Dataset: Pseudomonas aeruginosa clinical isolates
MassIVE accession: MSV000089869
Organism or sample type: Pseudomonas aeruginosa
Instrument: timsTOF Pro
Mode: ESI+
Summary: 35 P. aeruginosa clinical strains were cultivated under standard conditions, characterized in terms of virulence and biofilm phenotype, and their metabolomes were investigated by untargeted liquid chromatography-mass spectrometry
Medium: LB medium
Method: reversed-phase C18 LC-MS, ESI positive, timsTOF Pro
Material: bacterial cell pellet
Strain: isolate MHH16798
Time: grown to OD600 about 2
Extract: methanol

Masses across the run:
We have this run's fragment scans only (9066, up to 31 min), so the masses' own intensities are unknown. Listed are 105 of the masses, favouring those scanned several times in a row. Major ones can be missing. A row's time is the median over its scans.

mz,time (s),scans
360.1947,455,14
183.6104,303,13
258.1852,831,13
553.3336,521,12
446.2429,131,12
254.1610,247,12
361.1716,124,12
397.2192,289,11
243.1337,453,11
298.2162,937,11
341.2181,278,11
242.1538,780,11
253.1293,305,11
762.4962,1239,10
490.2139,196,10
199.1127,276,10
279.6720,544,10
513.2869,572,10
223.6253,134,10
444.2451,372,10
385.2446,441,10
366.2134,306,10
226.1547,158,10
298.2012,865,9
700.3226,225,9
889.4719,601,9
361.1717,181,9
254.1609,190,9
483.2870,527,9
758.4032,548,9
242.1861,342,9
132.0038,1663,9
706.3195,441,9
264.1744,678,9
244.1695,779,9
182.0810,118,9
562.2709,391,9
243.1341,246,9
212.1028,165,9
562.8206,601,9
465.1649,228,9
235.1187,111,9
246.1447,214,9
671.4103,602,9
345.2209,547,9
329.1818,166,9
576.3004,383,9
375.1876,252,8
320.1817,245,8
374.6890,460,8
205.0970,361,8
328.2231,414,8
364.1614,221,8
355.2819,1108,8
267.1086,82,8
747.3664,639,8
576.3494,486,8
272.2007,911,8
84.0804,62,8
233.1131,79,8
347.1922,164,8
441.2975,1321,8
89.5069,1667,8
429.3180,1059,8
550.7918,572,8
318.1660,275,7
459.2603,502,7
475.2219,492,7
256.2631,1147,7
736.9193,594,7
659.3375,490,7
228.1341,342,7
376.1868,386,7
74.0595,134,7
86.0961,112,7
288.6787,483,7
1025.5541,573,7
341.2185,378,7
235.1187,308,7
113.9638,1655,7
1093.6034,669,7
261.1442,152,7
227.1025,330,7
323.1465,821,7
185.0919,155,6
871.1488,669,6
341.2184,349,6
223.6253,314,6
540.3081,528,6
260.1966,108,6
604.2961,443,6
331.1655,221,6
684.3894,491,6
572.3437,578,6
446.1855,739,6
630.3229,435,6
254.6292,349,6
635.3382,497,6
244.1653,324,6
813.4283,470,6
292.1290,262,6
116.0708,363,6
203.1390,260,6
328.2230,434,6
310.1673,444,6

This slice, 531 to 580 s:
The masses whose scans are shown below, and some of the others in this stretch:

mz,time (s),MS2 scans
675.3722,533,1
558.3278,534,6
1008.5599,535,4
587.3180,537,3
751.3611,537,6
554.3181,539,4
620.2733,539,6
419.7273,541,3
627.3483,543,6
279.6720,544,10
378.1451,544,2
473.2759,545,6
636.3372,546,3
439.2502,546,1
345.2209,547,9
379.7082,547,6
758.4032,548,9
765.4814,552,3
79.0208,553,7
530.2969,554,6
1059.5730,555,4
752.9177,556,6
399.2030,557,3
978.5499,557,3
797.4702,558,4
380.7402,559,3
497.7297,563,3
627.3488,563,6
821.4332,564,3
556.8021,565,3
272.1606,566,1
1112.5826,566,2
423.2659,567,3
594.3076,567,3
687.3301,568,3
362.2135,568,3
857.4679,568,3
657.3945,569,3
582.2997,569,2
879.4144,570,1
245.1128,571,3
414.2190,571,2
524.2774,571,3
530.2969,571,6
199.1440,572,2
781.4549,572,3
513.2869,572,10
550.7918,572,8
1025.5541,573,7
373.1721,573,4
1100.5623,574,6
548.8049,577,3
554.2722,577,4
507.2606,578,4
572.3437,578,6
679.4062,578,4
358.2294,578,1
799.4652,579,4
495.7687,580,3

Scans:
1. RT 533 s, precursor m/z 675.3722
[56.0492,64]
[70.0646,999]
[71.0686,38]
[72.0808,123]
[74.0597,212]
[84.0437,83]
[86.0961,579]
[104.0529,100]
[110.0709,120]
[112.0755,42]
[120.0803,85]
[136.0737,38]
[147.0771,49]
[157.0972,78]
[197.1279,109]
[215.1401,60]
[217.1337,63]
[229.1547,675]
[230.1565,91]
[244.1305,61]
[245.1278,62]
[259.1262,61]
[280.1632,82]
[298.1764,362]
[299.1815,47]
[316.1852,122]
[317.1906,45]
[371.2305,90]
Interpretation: By mass alone: 157.0972 C7H13N2O2+, 120.0803 C8H10N+, 110.0709 C5H8N3+, 86.0961 C5H12N+, 74.0597 C3H8NO+, 72.0808 C4H10N+, 70.0646 C4H8N+, 56.0492 C3H6N+. Possible markers: 86.0961 (leucine or isoleucine immonium), 70.0646 (proline immonium). No formula scored well. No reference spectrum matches.

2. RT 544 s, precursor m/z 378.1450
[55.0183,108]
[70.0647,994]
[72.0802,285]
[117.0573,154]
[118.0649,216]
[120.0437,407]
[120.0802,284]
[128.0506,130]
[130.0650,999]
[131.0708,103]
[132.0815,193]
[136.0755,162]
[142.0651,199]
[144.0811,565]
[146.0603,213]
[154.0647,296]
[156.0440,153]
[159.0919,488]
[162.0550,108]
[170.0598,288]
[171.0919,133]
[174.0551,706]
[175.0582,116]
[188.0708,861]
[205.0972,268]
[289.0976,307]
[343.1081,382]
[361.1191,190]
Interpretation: C21H20N3O4+; most likely C21H19N3O4 as [M+H]+. No structure assigned. (p = 0.80).
Fragment ions: m/z 55.0183 C3H3O+ | m/z 70.0647 C4H8N+ | m/z 72.0802 C4H10N+ | m/z 117.0573 C8H7N+• | m/z 118.0649 C8H8N+ | m/z 120.0437 C7H6NO+ | m/z 120.0802 C8H10N+ | m/z 130.0650 C9H8N+ | m/z 132.0815 C9H10N+ | m/z 136.0755 C8H10NO+ | m/z 142.0651 C10H8N+ | m/z 144.0811 C10H10N+ | m/z 146.0603 C9H8NO+ | m/z 154.0647 C11H8N+ | m/z 156.0440 C10H6NO+ | m/z 159.0919 C10H11N2+ | m/z 162.0550 C9H8NO2+ | m/z 170.0598 C11H8NO+ | m/z 171.0919 C11H11N2+ | m/z 174.0551 C10H8NO2+ | m/z 188.0708 C11H10NO2+ | m/z 205.0972 C11H13N2O2+ | m/z 289.0976 C18H13N2O2+ (C3H7NO2 lost) | m/z 343.1081 C21H15N2O3+ (H2O + NH3 lost) | m/z 361.1191 C21H17N2O4+ (NH3 lost)

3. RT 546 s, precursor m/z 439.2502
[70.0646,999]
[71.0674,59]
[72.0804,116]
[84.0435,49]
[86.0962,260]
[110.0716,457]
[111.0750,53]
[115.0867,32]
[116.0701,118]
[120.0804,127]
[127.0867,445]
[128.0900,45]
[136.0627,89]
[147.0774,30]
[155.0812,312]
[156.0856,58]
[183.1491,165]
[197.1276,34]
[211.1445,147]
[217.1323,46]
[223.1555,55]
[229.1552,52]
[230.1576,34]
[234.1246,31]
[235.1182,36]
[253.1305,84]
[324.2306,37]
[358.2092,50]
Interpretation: By mass alone: 155.0812 C7H11N2O2+, 127.0867 C6H11N2O+, 120.0804 C8H10N+, 116.0701 C5H10NO2+, 110.0716 C5H8N3+, 86.0962 C5H12N+, 72.0804 C4H10N+, 70.0646 C4H8N+. Possible markers: 110.0716 (histidine immonium), 86.0962 (leucine or isoleucine immonium), 70.0646 (proline immonium). No formula scored well. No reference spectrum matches.

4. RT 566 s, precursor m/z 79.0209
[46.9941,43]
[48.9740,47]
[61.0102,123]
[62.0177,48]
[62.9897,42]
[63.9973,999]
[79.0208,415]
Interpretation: [M+H]+ of C2H6OS, probably Dimethyl sulfoxide, C[S+](C)[O-]. (p = 0.78).
Candidates for C2H6OS [M+H]+, with the chance of each: Dimethyl sulfoxide, C[S+](C)[O-]: 0.78 | none of these: 0.22
Fragment ions: m/z 46.9941 CH3S+ (CH4O lost) | m/z 48.9740 HOS+ (C2H6 lost) | m/z 61.0102 C2H5S+ (H2O lost) | m/z 62.9897 CH3OS+ (CH4 lost) | m/z 79.0208 precursor

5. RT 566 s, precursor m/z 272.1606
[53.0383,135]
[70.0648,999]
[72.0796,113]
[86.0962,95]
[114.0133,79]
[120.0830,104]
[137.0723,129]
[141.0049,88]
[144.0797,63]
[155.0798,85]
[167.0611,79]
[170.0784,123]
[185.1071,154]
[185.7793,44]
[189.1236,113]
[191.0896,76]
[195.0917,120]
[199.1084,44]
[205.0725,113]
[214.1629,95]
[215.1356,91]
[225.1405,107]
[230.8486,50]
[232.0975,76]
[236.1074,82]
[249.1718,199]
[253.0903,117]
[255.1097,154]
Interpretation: By mass alone: 86.0962 C5H12N+, 70.0648 C4H8N+, 53.0383 C4H5+. Possible markers: 70.0648 (proline immonium). No formula scored well. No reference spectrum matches.

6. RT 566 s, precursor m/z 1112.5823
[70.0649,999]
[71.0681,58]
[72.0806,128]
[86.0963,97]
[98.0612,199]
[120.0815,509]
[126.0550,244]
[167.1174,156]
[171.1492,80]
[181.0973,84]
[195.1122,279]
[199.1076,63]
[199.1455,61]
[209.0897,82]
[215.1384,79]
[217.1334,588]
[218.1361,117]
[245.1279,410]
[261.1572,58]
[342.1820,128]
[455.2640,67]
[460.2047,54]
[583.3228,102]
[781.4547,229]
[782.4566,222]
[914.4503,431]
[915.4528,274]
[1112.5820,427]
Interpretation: By mass alone: 171.1492 C9H19N2O+, 126.0550 C6H8NO2+, 86.0963 C5H12N+, 72.0806 C4H10N+, 70.0649 C4H8N+. Possible markers: 70.0649 (proline immonium). No formula scored well. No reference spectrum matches.

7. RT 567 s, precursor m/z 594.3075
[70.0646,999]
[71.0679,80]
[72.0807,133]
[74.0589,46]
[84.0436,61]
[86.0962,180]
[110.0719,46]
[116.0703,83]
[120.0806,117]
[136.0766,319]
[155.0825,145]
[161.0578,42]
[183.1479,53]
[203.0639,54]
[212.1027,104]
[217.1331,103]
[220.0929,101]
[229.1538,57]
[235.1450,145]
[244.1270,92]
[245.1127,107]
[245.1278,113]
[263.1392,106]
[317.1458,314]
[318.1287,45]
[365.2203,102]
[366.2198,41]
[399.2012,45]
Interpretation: By mass alone: 120.0806 C8H10N+, 116.0703 C5H10NO2+, 86.0962 C5H12N+, 72.0807 C4H10N+, 70.0646 C4H8N+. Possible markers: 86.0962 (leucine or isoleucine immonium), 70.0646 (proline immonium). No formula scored well. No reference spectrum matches.

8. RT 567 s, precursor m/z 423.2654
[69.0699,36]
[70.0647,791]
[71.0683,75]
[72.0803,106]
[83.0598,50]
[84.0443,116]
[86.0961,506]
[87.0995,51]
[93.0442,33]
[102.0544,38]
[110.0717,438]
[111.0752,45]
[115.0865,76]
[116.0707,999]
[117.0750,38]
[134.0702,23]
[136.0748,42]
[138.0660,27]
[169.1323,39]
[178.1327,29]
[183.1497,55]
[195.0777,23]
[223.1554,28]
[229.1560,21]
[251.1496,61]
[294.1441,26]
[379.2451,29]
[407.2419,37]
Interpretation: Ion formula probably C26H35N2O3+. A better scan would help confirm this. (p = 0.62).
Fragment ions: m/z 70.0647 C4H8N+ | m/z 72.0803 C4H10N+ | m/z 83.0598 C4H7N2+ | m/z 84.0443 C4H6NO+ | m/z 86.0961 C5H12N+ | m/z 115.0865 C5H11N2O+ | m/z 116.0707 C5H10NO2+ | m/z 136.0748 C8H10NO+ | m/z 183.1497 C10H19N2O+

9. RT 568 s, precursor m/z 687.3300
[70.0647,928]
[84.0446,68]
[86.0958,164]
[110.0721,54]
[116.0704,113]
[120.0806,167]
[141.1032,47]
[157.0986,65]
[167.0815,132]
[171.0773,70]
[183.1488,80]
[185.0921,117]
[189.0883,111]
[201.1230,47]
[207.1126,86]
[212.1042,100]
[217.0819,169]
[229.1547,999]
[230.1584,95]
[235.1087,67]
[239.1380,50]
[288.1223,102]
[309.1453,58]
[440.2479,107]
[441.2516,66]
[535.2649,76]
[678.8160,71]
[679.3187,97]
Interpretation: Ion formula probably C28H47N8O12+. (p = 0.56).
Fragment ions: m/z 70.0647 C4H8N+ | m/z 84.0446 C4H6NO+ | m/z 86.0958 C5H12N+ | m/z 110.0721 C5H8N3+ | m/z 116.0704 C5H10NO2+ | m/z 120.0806 C8H10N+ | m/z 141.1032 C7H13N2O+ | m/z 167.0815 C8H11N2O2+ | m/z 171.0773 C7H11N2O3+ | m/z 183.1488 C10H19N2O+ | m/z 185.0921 C8H13N2O3+ | m/z 189.0883 C8H9N6+ | m/z 201.1230 C9H17N2O3+ | m/z 207.1126 C11H15N2O2+ | m/z 217.0819 C8H13N2O5+ | m/z 229.1547 C11H21N2O3+ | m/z 235.1087 C12H15N2O3+ | m/z 288.1223 C16H18NO4+

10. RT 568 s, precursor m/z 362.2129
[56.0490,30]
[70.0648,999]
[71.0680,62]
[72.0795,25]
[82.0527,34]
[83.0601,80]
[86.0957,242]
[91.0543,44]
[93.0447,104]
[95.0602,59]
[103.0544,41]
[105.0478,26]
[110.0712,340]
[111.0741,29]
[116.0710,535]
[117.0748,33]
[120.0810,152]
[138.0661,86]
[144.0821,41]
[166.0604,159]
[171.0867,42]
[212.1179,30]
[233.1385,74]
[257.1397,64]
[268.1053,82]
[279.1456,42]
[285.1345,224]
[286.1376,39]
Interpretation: By mass alone: 138.0661 C6H8N3O+, 120.0810 C8H10N+, 116.0710 C5H10NO2+, 110.0712 C5H8N3+, 95.0602 C5H7N2+, 93.0447 C5H5N2+, 83.0601 C4H7N2+, 70.0648 C4H8N+. Possible markers: 120.0810 (phenylalanine immonium), 110.0712 (histidine immonium), 70.0648 (proline immonium). No formula scored well. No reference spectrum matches.

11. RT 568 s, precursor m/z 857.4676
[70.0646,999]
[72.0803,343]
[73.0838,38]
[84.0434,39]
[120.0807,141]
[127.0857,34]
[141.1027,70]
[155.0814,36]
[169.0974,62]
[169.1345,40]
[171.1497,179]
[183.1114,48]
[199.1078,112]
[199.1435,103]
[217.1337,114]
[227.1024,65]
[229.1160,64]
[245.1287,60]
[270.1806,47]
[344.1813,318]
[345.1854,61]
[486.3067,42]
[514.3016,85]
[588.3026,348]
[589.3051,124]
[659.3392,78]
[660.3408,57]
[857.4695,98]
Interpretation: By mass alone: 171.1497 C9H19N2O+, 169.0974 C8H13N2O2+, 141.1027 C7H13N2O+, 120.0807 C8H10N+, 72.0803 C4H10N+, 70.0646 C4H8N+. Possible markers: 70.0646 (proline immonium). No formula scored well. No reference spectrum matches.

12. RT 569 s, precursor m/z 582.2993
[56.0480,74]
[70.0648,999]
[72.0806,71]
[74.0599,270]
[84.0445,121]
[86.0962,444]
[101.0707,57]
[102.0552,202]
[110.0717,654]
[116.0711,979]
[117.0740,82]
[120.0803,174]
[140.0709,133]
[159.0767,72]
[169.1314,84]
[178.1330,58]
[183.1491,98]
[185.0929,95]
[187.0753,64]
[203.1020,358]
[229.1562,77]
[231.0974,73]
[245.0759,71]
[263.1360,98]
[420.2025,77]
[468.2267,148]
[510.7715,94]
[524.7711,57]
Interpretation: By mass alone: 159.0767 C6H11N2O3+, 140.0709 C7H10NO2+, 120.0803 C8H10N+, 116.0711 C5H10NO2+, 110.0717 C5H8N3+, 102.0552 C4H8NO2+, 101.0707 C4H9N2O+, 86.0962 C5H12N+, 84.0445 C4H6NO+, 74.0599 C3H8NO+, 72.0806 C4H10N+, 70.0648 C4H8N+. Possible markers: 120.0803 (phenylalanine immonium), 110.0717 (histidine immonium), 86.0962 (leucine or isoleucine immonium). No formula scored well. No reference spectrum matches.

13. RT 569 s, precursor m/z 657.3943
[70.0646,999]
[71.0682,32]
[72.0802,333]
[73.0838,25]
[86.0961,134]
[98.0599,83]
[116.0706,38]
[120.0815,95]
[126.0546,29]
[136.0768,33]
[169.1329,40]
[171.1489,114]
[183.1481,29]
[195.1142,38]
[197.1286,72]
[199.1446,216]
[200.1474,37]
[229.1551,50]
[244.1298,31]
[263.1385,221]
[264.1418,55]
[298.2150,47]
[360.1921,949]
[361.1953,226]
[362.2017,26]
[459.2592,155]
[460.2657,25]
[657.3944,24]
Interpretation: [M+H]+ of C34H52N6O7; probably CC(C)C(N)C(=O)NC(C(=O)NC(C(=O)N1CCCC1C(=O)N1CCCC1C(=O)NC(Cc1ccccc1)C(=O)O)C(C)C)C(C)C or a near isomer. (p = 0.75). Class: Polypeptides.
Fragment ions: m/z 70.0646 C4H8N+ | m/z 72.0802 C4H10N+ | m/z 86.0961 C5H12N+ | m/z 98.0599 C5H8NO+ | m/z 120.0815 C8H10N+ | m/z 171.1489 C9H19N2O+ | m/z 197.1286 C10H17N2O2+ | m/z 199.1446 C10H19N2O2+ | m/z 229.1551 C11H21N2O3+ | m/z 263.1385 C14H19N2O3+ | m/z 360.1921 C19H26N3O4+ | m/z 459.2592 C24H35N4O5+ | m/z 657.3944 precursor

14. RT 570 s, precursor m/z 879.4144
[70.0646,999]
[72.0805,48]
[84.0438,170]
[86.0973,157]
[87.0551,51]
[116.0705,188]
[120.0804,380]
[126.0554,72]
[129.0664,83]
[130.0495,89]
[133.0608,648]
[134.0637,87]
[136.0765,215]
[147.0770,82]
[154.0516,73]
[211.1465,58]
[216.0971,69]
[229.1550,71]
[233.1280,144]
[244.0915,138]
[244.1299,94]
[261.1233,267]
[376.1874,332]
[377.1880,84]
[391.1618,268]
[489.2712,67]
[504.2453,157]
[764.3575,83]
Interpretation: By mass alone: 147.0770 C5H11N2O3+, 130.0495 C5H8NO3+, 129.0664 C5H9N2O2+, 126.0554 C6H8NO2+, 120.0804 C8H10N+, 116.0705 C5H10NO2+, 87.0551 C3H7N2O+, 84.0438 C4H6NO+, 70.0646 C4H8N+. Possible markers: 120.0804 (phenylalanine immonium), 84.0438 (glutamate or glutamine fragment), 70.0646 (proline immonium). No formula scored well. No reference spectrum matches.

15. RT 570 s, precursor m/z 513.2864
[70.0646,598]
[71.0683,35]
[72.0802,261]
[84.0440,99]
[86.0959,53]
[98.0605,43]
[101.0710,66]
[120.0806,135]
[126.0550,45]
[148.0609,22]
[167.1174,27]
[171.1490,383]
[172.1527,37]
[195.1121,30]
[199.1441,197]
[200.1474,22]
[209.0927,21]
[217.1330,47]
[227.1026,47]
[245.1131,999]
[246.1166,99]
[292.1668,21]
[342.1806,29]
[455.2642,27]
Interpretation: By mass alone: 171.1490 C9H19N2O+, 120.0806 C8H10N+, 101.0710 C4H9N2O+, 86.0959 C5H12N+, 84.0440 C4H6NO+, 72.0802 C4H10N+, 70.0646 C4H8N+. Possible markers: 70.0646 (proline immonium). No formula scored well. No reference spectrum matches.

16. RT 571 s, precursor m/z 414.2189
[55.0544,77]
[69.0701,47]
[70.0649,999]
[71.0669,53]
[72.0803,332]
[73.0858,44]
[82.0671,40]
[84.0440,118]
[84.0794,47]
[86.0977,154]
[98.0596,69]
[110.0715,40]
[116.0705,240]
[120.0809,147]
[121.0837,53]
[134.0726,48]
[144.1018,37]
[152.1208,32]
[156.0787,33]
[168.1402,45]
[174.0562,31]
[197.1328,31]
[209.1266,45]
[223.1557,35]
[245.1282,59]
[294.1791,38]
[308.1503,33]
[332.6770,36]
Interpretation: By mass alone: 120.0809 C8H10N+, 116.0705 C5H10NO2+, 84.0440 C4H6NO+, 72.0803 C4H10N+, 70.0649 C4H8N+, 55.0544 C4H7+. Possible markers: 70.0649 (proline immonium). No formula scored well. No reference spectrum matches.

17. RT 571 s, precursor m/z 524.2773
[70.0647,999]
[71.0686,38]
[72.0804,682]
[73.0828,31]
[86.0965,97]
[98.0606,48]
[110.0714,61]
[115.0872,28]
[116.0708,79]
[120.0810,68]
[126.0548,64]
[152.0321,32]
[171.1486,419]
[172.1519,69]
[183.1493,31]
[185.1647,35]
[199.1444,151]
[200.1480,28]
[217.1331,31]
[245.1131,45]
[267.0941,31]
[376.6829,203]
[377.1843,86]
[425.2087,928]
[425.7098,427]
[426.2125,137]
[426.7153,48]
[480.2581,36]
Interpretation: By mass alone: 126.0548 C6H8NO2+, 120.0810 C8H10N+, 116.0708 C5H10NO2+, 110.0714 C5H8N3+, 86.0965 C5H12N+, 72.0804 C4H10N+, 70.0647 C4H8N+. Possible markers: 70.0647 (proline immonium). No formula scored well. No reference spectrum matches.

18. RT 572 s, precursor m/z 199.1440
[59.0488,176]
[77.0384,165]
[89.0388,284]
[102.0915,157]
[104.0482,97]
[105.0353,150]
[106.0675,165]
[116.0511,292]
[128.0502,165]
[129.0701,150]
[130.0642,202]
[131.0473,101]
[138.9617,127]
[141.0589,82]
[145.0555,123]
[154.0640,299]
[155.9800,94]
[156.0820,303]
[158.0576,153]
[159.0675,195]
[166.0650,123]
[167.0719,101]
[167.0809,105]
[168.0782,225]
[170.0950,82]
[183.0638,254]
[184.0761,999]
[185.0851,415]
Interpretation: By mass alone: 102.0915 C5H12NO+, 77.0384 C6H5+, 59.0488 C3H7O+. No formula scored well. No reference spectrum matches.

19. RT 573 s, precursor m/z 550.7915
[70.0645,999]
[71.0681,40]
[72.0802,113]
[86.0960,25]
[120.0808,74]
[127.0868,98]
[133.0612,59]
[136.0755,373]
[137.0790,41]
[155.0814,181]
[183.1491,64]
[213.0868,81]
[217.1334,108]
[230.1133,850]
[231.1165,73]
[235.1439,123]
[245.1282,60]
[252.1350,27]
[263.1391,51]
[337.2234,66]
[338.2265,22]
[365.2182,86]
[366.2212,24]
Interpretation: By mass alone: 155.0814 C7H11N2O2+, 136.0755 C8H10NO+, 127.0868 C6H11N2O+, 120.0808 C8H10N+, 72.0802 C4H10N+, 70.0645 C4H8N+. Possible markers: 136.0755 (tyrosine immonium), 70.0645 (proline immonium). No formula scored well. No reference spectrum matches.

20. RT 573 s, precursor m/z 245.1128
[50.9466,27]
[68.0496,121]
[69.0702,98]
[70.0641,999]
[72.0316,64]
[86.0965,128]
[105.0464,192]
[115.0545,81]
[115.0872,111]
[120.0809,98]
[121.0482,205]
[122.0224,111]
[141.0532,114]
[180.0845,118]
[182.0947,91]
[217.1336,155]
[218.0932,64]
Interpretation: Ion formula probably C10H17N2O5+. A better scan would help confirm this.

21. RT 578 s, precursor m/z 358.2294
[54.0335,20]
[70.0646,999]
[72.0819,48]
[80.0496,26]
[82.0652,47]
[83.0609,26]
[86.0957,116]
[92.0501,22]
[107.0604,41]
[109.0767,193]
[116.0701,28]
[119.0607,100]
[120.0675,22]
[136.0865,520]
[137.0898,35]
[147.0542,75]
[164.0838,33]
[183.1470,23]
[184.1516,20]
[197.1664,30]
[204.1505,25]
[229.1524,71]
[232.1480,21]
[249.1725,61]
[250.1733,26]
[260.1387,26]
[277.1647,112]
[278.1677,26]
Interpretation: By mass alone: 136.0865 C7H10N3+, 119.0607 C7H7N2+, 70.0646 C4H8N+. Possible markers: 70.0646 (proline immonium). No formula scored well. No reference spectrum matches.

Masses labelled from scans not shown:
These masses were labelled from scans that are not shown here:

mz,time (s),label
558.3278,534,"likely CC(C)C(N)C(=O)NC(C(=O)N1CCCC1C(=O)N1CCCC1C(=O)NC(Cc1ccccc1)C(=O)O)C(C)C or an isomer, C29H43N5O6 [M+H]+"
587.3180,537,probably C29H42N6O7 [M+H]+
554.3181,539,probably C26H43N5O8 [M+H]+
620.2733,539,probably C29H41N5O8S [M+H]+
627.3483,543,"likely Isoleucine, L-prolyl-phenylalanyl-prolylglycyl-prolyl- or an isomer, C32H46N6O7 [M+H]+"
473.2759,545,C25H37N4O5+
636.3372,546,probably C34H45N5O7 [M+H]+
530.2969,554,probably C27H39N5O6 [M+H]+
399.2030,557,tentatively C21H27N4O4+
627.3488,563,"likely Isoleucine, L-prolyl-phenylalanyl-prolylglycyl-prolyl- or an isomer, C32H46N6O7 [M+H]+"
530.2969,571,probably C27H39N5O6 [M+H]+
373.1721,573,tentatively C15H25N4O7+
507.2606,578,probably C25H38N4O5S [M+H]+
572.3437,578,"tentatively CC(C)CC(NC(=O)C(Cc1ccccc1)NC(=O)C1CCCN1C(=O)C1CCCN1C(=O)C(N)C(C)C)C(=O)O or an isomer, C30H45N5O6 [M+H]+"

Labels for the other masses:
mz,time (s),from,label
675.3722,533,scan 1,unknown
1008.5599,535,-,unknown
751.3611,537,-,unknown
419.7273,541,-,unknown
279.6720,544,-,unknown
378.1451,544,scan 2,probably C21H19N3O4 [M+H]+
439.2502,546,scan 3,unknown
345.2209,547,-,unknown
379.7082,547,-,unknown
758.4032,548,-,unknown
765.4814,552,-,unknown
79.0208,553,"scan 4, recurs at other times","likely Dimethyl sulfoxide, C2H6OS [M+H]+, usually a lab contaminant (perhaps background, or a peak's tail)"
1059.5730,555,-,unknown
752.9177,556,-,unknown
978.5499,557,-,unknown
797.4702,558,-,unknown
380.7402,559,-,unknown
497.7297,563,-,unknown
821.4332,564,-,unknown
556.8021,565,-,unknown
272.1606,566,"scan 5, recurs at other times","unknown (perhaps background, or a peak's tail)"
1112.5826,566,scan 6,unknown
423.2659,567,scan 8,tentatively C26H35N2O3+
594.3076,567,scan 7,unknown
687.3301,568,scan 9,tentatively C28H47N8O12+
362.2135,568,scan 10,unknown
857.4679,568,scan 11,unknown
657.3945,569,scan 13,"likely CC(C)C(N)C(=O)NC(C(=O)NC(C(=O)N1CCCC1C(=O)N1CCCC1C(=O)NC(Cc1ccccc1)C(=O)O)C(C)C)C(C)C or an isomer, C34H52N6O7 [M+H]+"
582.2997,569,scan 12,unknown
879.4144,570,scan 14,unknown
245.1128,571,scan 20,tentatively C10H17N2O5+
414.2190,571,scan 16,unknown
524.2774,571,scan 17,unknown
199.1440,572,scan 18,unknown
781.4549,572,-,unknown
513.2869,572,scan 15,unknown
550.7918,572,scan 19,unknown
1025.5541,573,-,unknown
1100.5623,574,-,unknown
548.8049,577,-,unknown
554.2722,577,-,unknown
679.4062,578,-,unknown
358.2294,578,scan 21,unknown
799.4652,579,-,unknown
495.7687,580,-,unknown